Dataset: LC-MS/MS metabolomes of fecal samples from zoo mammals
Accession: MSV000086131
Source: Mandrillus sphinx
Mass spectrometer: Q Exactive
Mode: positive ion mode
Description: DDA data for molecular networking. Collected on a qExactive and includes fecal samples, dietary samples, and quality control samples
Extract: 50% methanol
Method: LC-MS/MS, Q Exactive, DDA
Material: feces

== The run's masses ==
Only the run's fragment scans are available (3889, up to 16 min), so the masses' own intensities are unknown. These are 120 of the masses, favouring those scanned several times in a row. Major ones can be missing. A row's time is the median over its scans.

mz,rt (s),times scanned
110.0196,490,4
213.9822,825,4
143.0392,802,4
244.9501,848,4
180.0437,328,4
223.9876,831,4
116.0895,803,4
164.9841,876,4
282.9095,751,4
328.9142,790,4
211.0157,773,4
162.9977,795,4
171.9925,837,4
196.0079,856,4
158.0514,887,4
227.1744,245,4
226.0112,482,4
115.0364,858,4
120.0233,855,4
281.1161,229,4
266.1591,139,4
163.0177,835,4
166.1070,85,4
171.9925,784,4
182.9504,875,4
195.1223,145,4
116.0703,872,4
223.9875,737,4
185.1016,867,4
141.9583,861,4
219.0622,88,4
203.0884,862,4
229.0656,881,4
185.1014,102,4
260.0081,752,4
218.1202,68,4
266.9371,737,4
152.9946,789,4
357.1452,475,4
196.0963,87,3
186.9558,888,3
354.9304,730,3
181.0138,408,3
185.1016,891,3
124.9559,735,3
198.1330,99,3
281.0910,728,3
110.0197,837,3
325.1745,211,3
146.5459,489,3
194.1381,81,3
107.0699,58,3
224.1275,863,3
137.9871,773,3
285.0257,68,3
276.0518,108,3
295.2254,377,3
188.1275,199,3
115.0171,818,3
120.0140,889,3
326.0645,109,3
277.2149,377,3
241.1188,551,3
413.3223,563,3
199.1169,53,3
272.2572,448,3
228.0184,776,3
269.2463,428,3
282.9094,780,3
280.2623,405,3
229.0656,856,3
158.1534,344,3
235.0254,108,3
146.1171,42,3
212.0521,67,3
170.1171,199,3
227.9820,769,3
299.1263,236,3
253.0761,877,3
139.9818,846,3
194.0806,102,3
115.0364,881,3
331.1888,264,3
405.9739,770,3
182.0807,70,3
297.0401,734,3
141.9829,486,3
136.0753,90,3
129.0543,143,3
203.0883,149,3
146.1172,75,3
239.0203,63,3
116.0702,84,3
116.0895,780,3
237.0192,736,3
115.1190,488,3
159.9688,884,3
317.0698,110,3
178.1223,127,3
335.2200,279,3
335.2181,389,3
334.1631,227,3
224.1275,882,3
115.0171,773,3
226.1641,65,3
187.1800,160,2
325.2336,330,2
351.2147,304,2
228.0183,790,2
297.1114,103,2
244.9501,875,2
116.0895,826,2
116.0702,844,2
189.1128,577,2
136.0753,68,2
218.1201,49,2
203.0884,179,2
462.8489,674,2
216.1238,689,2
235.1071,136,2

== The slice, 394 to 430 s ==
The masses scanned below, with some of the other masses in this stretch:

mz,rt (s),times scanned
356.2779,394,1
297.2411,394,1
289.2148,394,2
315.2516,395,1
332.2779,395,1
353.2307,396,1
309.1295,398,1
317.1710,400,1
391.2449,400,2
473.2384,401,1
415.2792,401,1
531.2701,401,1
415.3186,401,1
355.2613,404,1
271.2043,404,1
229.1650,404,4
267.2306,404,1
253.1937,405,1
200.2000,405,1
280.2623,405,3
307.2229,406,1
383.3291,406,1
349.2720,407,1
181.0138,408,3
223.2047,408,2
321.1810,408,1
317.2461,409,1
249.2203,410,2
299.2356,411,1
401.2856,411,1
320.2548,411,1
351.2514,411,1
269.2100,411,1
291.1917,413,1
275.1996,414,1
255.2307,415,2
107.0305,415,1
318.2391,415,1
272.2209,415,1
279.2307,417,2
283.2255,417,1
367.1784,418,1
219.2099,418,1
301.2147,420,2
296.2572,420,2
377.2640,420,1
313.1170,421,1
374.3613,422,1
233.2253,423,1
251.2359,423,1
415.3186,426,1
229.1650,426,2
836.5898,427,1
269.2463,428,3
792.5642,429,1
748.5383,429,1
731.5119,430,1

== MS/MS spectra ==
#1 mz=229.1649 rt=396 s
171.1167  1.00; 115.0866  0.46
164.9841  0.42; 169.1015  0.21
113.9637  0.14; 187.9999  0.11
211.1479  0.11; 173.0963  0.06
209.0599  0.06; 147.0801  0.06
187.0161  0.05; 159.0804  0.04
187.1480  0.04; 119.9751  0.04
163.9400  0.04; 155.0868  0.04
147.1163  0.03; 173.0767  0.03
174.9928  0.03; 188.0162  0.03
The ion is C10H21N4O2+. This scan alone may not settle the call. Some main peaks are unassigned, so the spectrum may be mixed.

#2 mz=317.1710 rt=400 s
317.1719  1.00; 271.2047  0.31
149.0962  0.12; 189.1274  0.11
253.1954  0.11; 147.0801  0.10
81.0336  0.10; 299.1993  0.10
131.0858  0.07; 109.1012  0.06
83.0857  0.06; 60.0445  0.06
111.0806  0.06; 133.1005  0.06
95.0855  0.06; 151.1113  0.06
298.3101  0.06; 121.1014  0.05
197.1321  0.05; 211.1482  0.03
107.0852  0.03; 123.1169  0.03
Ion formula probably C17H26NaO4+.
Annotated peaks: 317.1719 = precursor; 211.1482 = C16H19+; 197.1321 = C15H17+; 189.1274 = C13H17O+; 151.1113 = C10H15O+; 149.0962 = C10H13O+; 147.0801 = C10H11O+; 133.1005 = C10H13+; 131.0858 = C10H11+; 123.1169 = C9H15+; 121.1014 = C9H13+; 111.0806 = C7H11O+; 109.1012 = C8H13+; 107.0852 = C8H11+; 95.0855 = C7H11+; 83.0857 = C6H11+; 81.0336 = C5H5O+

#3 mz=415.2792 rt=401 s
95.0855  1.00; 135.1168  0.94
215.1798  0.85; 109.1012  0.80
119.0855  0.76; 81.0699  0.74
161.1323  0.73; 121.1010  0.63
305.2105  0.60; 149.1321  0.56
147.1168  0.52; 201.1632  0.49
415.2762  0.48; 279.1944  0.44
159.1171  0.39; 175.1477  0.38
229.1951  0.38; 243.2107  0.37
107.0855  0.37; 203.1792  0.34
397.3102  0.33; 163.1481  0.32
Level 3: C24H40O4 | [M+Na]+ | Deoxycholic acid or isomer | CC(CCC(=O)O)C1CCC2C3CCC4CC(O)CCC4(C)C3CC(O)C12C.
Annotated peaks: 243.2107 = C18H27+; 229.1951 = C17H25+; 215.1798 = C16H23+; 201.1632 = C15H21+; 175.1477 = C13H19+; 163.1481 = C12H19+; 161.1323 = C12H17+; 159.1171 = C12H15+; 149.1321 = C11H17+; 147.1168 = C11H15+; 135.1168 = C10H15+; 121.1010 = C9H13+; 119.0855 = C9H11+; 109.1012 = C8H13+; 107.0855 = C8H11+; 95.0855 = C7H11+; 81.0699 = C6H9+

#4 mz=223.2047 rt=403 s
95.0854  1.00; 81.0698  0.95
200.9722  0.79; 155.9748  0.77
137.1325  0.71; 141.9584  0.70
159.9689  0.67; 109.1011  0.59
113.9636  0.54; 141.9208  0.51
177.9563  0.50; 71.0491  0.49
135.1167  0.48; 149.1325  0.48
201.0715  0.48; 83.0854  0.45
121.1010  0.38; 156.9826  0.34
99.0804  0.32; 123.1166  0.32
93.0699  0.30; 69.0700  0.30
Likely formula C15H26O ([M+H]+, ion C15H27O+).
Annotated peaks: 149.1325 = C11H17+ loss of C4H10O; 137.1325 = C10H17+ loss of C5H10O; 135.1167 = C10H15+ loss of C5H12O; 123.1166 = C9H15+; 121.1010 = C9H13+; 109.1011 = C8H13+; 99.0804 = C6H11O+; 95.0854 = C7H11+; 93.0699 = C7H9+; 83.0854 = C6H11+; 81.0698 = C6H9+; 71.0491 = C4H7O+; 69.0700 = C5H9+

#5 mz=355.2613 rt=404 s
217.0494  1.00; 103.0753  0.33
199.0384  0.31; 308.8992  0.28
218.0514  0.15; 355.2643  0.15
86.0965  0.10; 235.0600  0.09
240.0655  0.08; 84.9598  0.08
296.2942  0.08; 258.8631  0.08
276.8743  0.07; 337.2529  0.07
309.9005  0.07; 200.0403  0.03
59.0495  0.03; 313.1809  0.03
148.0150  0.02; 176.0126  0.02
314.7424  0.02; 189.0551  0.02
Ion formula probably C24H35O2+. This scan alone may not settle the call. Some main peaks are unassigned, so the spectrum may be mixed.

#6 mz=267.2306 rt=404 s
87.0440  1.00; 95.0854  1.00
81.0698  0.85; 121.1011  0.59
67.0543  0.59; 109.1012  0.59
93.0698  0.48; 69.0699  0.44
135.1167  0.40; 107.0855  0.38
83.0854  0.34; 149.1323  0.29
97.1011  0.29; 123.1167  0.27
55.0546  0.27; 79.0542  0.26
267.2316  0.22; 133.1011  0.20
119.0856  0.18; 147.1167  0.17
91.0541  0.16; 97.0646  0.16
The ion is C17H31O2+.
Annotated peaks: 267.2316 = precursor; 149.1323 = C11H17+; 135.1167 = C10H15+; 133.1011 = C10H13+; 123.1167 = C9H15+; 121.1011 = C9H13+; 119.0856 = C9H11+; 109.1012 = C8H13+; 107.0855 = C8H11+; 97.1011 = C7H13+; 97.0646 = C6H9O+; 95.0854 = C7H11+; 93.0698 = C7H9+; 91.0541 = C7H7+; 87.0440 = C4H7O2+; 83.0854 = C6H11+; 81.0698 = C6H9+; 79.0542 = C6H7+; 69.0699 = C5H9+; 67.0543 = C5H7+; 55.0546 = C4H7+

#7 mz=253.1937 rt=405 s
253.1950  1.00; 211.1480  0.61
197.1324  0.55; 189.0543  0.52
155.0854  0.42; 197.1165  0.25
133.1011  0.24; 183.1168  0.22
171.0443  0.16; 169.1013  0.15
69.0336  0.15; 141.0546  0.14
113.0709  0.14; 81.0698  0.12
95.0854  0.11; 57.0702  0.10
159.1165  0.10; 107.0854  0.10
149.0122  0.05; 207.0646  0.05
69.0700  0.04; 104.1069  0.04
Ion formula probably C19H25+.
Annotated peaks: 253.1950 = precursor; 211.1480 = C16H19+ loss of C3H6; 197.1324 = C15H17+ loss of C4H8; 183.1168 = C14H15+ loss of C5H10; 169.1013 = C13H13+ loss of C6H12; 159.1165 = C12H15+ loss of C7H10; 155.0854 = C12H11+ loss of C7H14; 133.1011 = C10H13+; 107.0854 = C8H11+; 95.0854 = C7H11+; 81.0698 = C6H9+; 69.0700 = C5H9+; 57.0702 = C4H9+

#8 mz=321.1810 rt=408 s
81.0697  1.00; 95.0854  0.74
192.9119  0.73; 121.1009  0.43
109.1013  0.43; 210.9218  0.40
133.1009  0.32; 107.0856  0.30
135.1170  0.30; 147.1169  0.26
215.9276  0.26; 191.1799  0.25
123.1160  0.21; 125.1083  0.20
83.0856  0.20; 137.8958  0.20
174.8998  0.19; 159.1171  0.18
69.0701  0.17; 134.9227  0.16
The ion is C20H26NaO2+. Another ion of the same compound would help confirm this.
Annotated peaks: 191.1799 = C14H23+; 159.1171 = C12H15+; 147.1169 = C11H15+; 135.1170 = C10H15+; 133.1009 = C10H13+; 123.1160 = C9H15+; 121.1009 = C9H13+; 109.1013 = C8H13+; 107.0856 = C8H11+; 95.0854 = C7H11+; 83.0856 = C6H11+; 81.0697 = C6H9+; 69.0701 = C5H9+

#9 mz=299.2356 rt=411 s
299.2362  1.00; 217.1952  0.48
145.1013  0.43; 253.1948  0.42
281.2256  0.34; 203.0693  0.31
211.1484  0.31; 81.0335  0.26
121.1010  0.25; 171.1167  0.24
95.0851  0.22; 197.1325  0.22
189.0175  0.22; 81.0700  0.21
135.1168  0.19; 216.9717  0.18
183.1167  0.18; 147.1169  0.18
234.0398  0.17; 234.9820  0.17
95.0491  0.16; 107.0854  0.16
The ion is C21H31O+.
Annotated peaks: 299.2362 = precursor; 281.2256 = C21H29+ loss of H2O; 253.1948 = C19H25+ loss of C2H6O; 217.1952 = C16H25+ loss of C5H6O; 211.1484 = C16H19+ loss of C5H12O; 197.1325 = C15H17+; 183.1167 = C14H15+; 171.1167 = C13H15+; 147.1169 = C11H15+; 145.1013 = C11H13+; 135.1168 = C10H15+; 121.1010 = C9H13+; 107.0854 = C8H11+; 95.0851 = C7H11+; 95.0491 = C6H7O+; 81.0700 = C6H9+; 81.0335 = C5H5O+

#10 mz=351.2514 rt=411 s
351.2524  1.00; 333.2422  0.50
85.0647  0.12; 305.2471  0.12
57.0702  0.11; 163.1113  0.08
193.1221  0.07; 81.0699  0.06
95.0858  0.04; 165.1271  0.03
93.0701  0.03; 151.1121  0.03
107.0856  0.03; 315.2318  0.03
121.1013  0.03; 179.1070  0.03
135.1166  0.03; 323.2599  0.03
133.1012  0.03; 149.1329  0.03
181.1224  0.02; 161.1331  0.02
The ion is C21H35O4+.
Annotated peaks: 351.2524 = precursor; 333.2422 = C21H33O3+ loss of H2O; 315.2318 = C21H31O2+ loss of 2 H2O; 305.2471 = C20H33O2+ loss of CH2O2; 193.1221 = C12H17O2+; 181.1224 = C11H17O2+; 179.1070 = C11H15O2+; 165.1271 = C11H17O+; 163.1113 = C11H15O+; 161.1331 = C12H17+; 151.1121 = C10H15O+; 149.1329 = C11H17+; 135.1166 = C10H15+; 133.1012 = C10H13+; 121.1013 = C9H13+; 107.0856 = C8H11+; 95.0858 = C7H11+; 93.0701 = C7H9+; 85.0647 = C5H9O+; 81.0699 = C6H9+; 57.0702 = C4H9+

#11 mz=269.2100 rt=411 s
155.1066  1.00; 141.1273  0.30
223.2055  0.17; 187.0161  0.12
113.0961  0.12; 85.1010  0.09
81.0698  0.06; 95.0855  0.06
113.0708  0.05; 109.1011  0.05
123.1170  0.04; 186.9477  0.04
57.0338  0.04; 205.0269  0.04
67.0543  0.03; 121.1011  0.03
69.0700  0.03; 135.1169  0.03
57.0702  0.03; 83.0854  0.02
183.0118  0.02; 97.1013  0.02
The ion is C16H29O3+.
Annotated peaks: 223.2055 = C15H27O+ loss of CH2O2; 155.1066 = C9H15O2+; 141.1273 = C9H17O+; 123.1170 = C9H15+; 113.0961 = C7H13O+; 109.1011 = C8H13+; 95.0855 = C7H11+; 85.1010 = C6H13+; 81.0698 = C6H9+

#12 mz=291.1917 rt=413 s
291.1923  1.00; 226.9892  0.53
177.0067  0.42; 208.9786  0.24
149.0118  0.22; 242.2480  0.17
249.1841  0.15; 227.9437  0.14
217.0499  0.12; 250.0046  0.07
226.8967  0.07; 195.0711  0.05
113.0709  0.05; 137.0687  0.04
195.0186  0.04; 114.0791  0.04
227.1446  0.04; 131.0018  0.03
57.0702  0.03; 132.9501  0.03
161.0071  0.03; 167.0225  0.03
The ion is C16H28NaO3+. Another ion of the same compound would help confirm this. Some main peaks are unassigned, so the spectrum may be mixed.

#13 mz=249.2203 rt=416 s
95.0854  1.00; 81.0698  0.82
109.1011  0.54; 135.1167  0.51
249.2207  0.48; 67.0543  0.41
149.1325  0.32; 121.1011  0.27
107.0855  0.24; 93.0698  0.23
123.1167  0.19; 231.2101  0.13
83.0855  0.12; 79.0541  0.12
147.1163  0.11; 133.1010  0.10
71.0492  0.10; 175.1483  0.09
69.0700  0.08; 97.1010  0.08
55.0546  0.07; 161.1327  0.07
The ion is C17H29O+.
Annotated peaks: 249.2207 = precursor; 231.2101 = C17H27+ loss of H2O; 175.1483 = C13H19+ loss of C4H10O; 161.1327 = C12H17+ loss of C5H12O; 149.1325 = C11H17+; 147.1163 = C11H15+; 135.1167 = C10H15+; 133.1010 = C10H13+; 123.1167 = C9H15+; 121.1011 = C9H13+; 109.1011 = C8H13+; 107.0855 = C8H11+; 97.1010 = C7H13+; 95.0854 = C7H11+; 93.0698 = C7H9+; 83.0855 = C6H11+; 81.0698 = C6H9+; 79.0541 = C6H7+; 71.0492 = C4H7O+; 69.0700 = C5H9+; 67.0543 = C5H7+; 55.0546 = C4H7+

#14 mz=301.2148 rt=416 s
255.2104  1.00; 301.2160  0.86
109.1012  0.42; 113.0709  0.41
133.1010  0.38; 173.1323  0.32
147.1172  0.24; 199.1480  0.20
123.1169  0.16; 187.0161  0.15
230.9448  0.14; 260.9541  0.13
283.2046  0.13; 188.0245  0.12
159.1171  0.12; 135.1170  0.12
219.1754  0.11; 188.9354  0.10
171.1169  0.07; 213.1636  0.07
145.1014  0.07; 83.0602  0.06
The ion is C20H29O2+.
Annotated peaks: 301.2160 = precursor; 283.2046 = C20H27O+ loss of H2O; 255.2104 = C19H27+ loss of CH2O2; 213.1636 = C16H21+ loss of C4H8O2; 199.1480 = C15H19+; 173.1323 = C13H17+; 171.1169 = C13H15+; 159.1171 = C12H15+; 147.1172 = C11H15+; 145.1014 = C11H13+; 135.1170 = C10H15+; 133.1010 = C10H13+; 123.1169 = C9H15+; 109.1012 = C8H13+

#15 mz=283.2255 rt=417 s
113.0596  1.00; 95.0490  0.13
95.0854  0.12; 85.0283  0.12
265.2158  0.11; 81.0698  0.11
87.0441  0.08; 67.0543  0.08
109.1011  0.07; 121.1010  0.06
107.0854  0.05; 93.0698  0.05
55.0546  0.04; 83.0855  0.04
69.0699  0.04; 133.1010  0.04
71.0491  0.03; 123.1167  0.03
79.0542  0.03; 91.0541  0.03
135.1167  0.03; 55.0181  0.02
The ion is C17H31O3+.
Annotated peaks: 265.2158 = C17H29O2+ loss of H2O; 121.1010 = C9H13+; 113.0596 = C6H9O2+; 109.1011 = C8H13+; 107.0854 = C8H11+; 95.0854 = C7H11+; 95.0490 = C6H7O+; 93.0698 = C7H9+; 87.0441 = C4H7O2+; 85.0283 = C4H5O2+; 83.0855 = C6H11+; 81.0698 = C6H9+; 69.0699 = C5H9+; 67.0543 = C5H7+; 55.0546 = C4H7+

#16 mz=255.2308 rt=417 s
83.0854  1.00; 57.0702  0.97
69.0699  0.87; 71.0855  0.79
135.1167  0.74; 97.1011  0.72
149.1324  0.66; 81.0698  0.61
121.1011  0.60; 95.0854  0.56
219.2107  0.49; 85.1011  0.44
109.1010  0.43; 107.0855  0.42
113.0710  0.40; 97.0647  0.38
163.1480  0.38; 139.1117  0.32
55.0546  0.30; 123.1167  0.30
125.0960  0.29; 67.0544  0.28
The ion is C16H31O2+.
Annotated peaks: 219.2107 = C16H27+ loss of 2 H2O; 139.1117 = C9H15O+; 135.1167 = C10H15+; 125.0960 = C8H13O+; 123.1167 = C9H15+; 121.1011 = C9H13+; 109.1010 = C8H13+; 107.0855 = C8H11+; 97.1011 = C7H13+; 97.0647 = C6H9O+; 95.0854 = C7H11+; 85.1011 = C6H13+; 83.0854 = C6H11+; 81.0698 = C6H9+; 71.0855 = C5H11+; 69.0699 = C5H9+; 67.0544 = C5H7+; 57.0702 = C4H9+; 55.0546 = C4H7+

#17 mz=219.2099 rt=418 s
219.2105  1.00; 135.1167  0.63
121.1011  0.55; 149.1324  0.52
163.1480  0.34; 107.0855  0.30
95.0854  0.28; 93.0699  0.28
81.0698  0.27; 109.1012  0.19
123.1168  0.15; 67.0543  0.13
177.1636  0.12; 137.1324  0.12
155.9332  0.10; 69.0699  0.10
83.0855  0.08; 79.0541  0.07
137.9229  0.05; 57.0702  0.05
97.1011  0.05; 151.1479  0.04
The ion is C16H27+.
Annotated peaks: 219.2105 = precursor; 177.1636 = C13H21+ loss of C3H6; 163.1480 = C12H19+ loss of C4H8; 151.1479 = C11H19+ loss of C5H8; 149.1324 = C11H17+ loss of C5H10; 137.1324 = C10H17+ loss of C6H10; 135.1167 = C10H15+ loss of C6H12; 123.1168 = C9H15+ loss of C7H12; 121.1011 = C9H13+ loss of C7H14; 109.1012 = C8H13+; 107.0855 = C8H11+; 97.1011 = C7H13+; 95.0854 = C7H11+; 93.0699 = C7H9+; 83.0855 = C6H11+; 81.0698 = C6H9+; 79.0541 = C6H7+; 69.0699 = C5H9+; 67.0543 = C5H7+; 57.0702 = C4H9+

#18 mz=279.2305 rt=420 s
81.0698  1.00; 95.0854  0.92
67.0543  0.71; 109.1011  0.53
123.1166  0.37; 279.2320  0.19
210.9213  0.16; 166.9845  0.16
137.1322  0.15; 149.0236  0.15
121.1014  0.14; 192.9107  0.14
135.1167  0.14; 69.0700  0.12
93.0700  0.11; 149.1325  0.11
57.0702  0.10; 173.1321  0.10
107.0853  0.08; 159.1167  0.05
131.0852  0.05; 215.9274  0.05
The ion is C18H31O2+.
Annotated peaks: 279.2320 = precursor; 149.1325 = C11H17+; 137.1322 = C10H17+; 135.1167 = C10H15+; 131.0852 = C10H11+; 123.1166 = C9H15+; 121.1014 = C9H13+; 109.1011 = C8H13+; 107.0853 = C8H11+; 95.0854 = C7H11+; 93.0700 = C7H9+; 81.0698 = C6H9+; 69.0700 = C5H9+; 67.0543 = C5H7+; 57.0702 = C4H9+

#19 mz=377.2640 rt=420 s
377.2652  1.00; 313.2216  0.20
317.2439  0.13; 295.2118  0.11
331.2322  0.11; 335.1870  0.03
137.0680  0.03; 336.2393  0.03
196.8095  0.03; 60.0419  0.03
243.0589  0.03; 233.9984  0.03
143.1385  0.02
Ion formula probably C21H38NaO4+. Another ion of the same compound would help confirm this.

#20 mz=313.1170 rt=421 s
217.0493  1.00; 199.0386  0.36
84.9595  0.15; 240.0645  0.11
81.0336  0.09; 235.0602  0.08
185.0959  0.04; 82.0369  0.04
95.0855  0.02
Best formula C17H16N2O4 as [M+H]+; not identified further.
Annotated peaks: 240.0645 = C14H10NO3+ loss of C3H7NO; 217.0493 = C12H9O4+ loss of C5H8N2; 199.0386 = C12H7O3+; 185.0959 = C13H13O+; 81.0336 = C5H5O+

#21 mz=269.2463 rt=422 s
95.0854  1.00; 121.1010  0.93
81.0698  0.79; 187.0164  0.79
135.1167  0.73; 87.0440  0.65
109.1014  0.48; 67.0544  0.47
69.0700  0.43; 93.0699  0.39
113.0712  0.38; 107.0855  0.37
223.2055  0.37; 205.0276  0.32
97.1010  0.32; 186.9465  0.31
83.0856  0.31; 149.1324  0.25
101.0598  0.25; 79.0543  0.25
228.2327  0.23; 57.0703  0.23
The ion is C17H33O2+.
Annotated peaks: 223.2055 = C15H27O+ loss of C2H6O; 135.1167 = C10H15+; 121.1010 = C9H13+; 109.1014 = C8H13+; 107.0855 = C8H11+; 101.0598 = C5H9O2+; 97.1010 = C7H13+; 95.0854 = C7H11+; 93.0699 = C7H9+; 87.0440 = C4H7O2+; 83.0856 = C6H11+; 81.0698 = C6H9+; 79.0543 = C6H7+; 69.0700 = C5H9+; 67.0544 = C5H7+; 57.0703 = C4H9+

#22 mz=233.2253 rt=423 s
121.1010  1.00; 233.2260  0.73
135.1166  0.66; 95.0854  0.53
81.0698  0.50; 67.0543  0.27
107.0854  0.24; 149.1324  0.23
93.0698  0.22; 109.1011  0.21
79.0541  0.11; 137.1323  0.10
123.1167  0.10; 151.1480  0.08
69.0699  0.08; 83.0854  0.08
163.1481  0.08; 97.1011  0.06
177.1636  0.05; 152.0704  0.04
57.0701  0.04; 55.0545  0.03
The ion is C17H29+.
Annotated peaks: 233.2260 = precursor; 177.1636 = C13H21+ loss of C4H8; 163.1481 = C12H19+ loss of C5H10; 151.1480 = C11H19+ loss of C6H10; 149.1324 = C11H17+ loss of C6H12; 137.1323 = C10H17+ loss of C7H12; 135.1166 = C10H15+ loss of C7H14; 123.1167 = C9H15+; 121.1010 = C9H13+; 109.1011 = C8H13+; 107.0854 = C8H11+; 97.1011 = C7H13+; 95.0854 = C7H11+; 93.0698 = C7H9+; 83.0854 = C6H11+; 81.0698 = C6H9+; 79.0541 = C6H7+; 69.0699 = C5H9+; 67.0543 = C5H7+

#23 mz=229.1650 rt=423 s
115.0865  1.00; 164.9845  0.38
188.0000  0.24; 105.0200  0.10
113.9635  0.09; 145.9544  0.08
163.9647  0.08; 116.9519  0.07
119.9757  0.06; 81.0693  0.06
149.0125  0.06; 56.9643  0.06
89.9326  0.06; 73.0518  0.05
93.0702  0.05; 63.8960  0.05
The ion is C10H21N4O2+.
Annotated peaks: 115.0865 = C5H11N2O+; 93.0702 = C7H9+; 81.0693 = C6H9+

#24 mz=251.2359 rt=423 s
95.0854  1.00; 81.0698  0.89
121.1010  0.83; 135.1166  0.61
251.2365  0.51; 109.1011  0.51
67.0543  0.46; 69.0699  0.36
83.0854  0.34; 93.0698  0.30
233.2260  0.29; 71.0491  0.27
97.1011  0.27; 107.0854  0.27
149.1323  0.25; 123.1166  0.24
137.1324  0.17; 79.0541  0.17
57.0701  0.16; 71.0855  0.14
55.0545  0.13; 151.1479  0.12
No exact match. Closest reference: FA 18:1 ([M+H-H2O]+ 265.2526), shifted by -14.0157 (-CH2). (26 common, 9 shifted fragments) Ion formula C17H31O+.
Annotated peaks: 251.2365 = precursor; 233.2260 = C17H29+ loss of H2O; 151.1479 = C11H19+; 149.1323 = C11H17+; 137.1324 = C10H17+; 135.1166 = C10H15+; 123.1166 = C9H15+; 121.1010 = C9H13+; 109.1011 = C8H13+; 107.0854 = C8H11+; 97.1011 = C7H13+; 95.0854 = C7H11+; 93.0698 = C7H9+; 83.0854 = C6H11+; 81.0698 = C6H9+; 79.0541 = C6H7+; 71.0855 = C5H11+; 71.0491 = C4H7O+; 69.0699 = C5H9+; 67.0543 = C5H7+; 57.0701 = C4H9+; 55.0545 = C4H7+

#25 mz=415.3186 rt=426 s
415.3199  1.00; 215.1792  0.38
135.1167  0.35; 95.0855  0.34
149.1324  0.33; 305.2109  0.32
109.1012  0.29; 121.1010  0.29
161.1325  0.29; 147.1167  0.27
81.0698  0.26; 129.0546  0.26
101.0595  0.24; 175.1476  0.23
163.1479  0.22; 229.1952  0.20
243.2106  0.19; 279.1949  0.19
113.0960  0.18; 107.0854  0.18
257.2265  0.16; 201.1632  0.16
The ion is C27H43O3+.
Annotated peaks: 415.3199 = precursor; 305.2109 = C19H29O3+; 279.1949 = C17H27O3+; 257.2265 = C19H29+; 243.2106 = C18H27+; 229.1952 = C17H25+; 215.1792 = C16H23+; 201.1632 = C15H21+; 175.1476 = C13H19+; 163.1479 = C12H19+; 161.1325 = C12H17+; 149.1324 = C11H17+; 147.1167 = C11H15+; 135.1167 = C10H15+; 129.0546 = C6H9O3+; 121.1010 = C9H13+; 113.0960 = C7H13O+; 109.1012 = C8H13+; 107.0854 = C8H11+; 101.0595 = C5H9O2+; 95.0855 = C7H11+; 81.0698 = C6H9+

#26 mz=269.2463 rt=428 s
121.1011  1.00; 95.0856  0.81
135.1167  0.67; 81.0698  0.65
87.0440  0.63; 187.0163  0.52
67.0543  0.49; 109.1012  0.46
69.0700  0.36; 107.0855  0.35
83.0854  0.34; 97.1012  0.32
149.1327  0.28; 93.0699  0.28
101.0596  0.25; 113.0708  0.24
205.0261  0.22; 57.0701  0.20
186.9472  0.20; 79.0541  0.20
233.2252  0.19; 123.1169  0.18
The ion is C17H33O2+.
Annotated peaks: 233.2252 = C17H29+ loss of 2 H2O; 135.1167 = C10H15+; 123.1169 = C9H15+; 121.1011 = C9H13+; 109.1012 = C8H13+; 107.0855 = C8H11+; 101.0596 = C5H9O2+; 97.1012 = C7H13+; 95.0856 = C7H11+; 93.0699 = C7H9+; 87.0440 = C4H7O2+; 83.0854 = C6H11+; 81.0698 = C6H9+; 79.0541 = C6H7+; 69.0700 = C5H9+; 67.0543 = C5H7+; 57.0701 = C4H9+

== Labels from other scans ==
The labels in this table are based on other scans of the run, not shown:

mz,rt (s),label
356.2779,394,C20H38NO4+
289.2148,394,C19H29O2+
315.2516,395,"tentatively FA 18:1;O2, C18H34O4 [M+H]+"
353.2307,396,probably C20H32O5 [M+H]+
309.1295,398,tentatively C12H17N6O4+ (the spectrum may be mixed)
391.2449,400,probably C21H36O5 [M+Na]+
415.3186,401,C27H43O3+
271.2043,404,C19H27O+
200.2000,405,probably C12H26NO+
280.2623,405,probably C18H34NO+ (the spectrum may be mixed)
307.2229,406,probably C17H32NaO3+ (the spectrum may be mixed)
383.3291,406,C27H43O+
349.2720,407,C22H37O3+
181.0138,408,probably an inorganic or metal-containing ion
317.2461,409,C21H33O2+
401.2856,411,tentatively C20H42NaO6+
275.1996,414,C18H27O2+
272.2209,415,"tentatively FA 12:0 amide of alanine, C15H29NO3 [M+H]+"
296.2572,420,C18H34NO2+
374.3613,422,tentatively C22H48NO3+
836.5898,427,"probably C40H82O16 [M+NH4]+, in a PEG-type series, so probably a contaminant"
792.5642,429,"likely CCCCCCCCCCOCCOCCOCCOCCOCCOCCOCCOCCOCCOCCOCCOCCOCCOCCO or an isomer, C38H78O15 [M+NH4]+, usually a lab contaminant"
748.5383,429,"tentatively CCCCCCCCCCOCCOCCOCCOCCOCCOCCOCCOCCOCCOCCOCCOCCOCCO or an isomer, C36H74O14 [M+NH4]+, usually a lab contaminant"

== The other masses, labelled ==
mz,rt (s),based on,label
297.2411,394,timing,probably [M+H-H2O]+ of the molecule that gives 315.2516 (tentatively FA 18:1;O2)
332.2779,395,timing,probably [M+NH4]+ of the molecule that gives 315.2516 (tentatively FA 18:1;O2)
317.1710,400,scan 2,tentatively C17H26NaO4+
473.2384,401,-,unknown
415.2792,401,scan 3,"tentatively Deoxycholic acid or an isomer, C24H40O4 [M+Na]+"
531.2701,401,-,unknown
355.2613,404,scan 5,tentatively C24H35O2+ (the spectrum may be mixed)
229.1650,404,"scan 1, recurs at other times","probably C10H21N4O2+ (the spectrum may be mixed) (perhaps background, or a peak's tail)"
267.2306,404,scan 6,C17H31O2+
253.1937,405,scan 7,tentatively C19H25+
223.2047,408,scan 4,probably C15H26O [M+H]+
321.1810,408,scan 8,probably C20H26NaO2+
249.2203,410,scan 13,C17H29O+
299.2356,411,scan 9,C21H31O+
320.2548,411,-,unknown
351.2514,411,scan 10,C21H35O4+
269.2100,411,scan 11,C16H29O3+
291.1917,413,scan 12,probably C16H28NaO3+ (the spectrum may be mixed)
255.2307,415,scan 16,C16H31O2+
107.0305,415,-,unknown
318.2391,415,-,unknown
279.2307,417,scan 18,C18H31O2+
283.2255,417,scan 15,C17H31O3+
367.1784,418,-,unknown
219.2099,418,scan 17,C16H27+
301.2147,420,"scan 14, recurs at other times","C20H29O2+ (perhaps background, or a peak's tail)"
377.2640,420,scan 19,tentatively C21H38NaO4+
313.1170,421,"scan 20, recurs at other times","probably C17H16N2O4 [M+H]+ (perhaps background, or a peak's tail)"
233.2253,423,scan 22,C17H29+
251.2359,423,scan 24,C17H31O+
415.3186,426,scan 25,C27H43O3+
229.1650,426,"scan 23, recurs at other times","C10H21N4O2+ (perhaps background, or a peak's tail)"
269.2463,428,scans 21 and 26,C17H33O2+
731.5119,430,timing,"probably [M+H]+ of the molecule that gives 748.5383 (C36H74O14), usually a lab contaminant"

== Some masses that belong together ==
- At 395 s, 3 masses probably come from one molecule, tentatively FA 18:1;O2 (C18H34O4): 315.2516 [M+H]+, 332.2779 [M+NH4]+ and 297.2411 [M+H-H2O]+.
- At 429 s, 2 masses probably come from one molecule, tentatively CCCCCCCCCCOCCOCCOCCOCCOCCOCCOCCOCCOCCOCCOCCOCCOCCO or an isomer (C36H74O14), usually a lab contaminant: 748.5383 [M+NH4]+ and 731.5119 [M+H]+.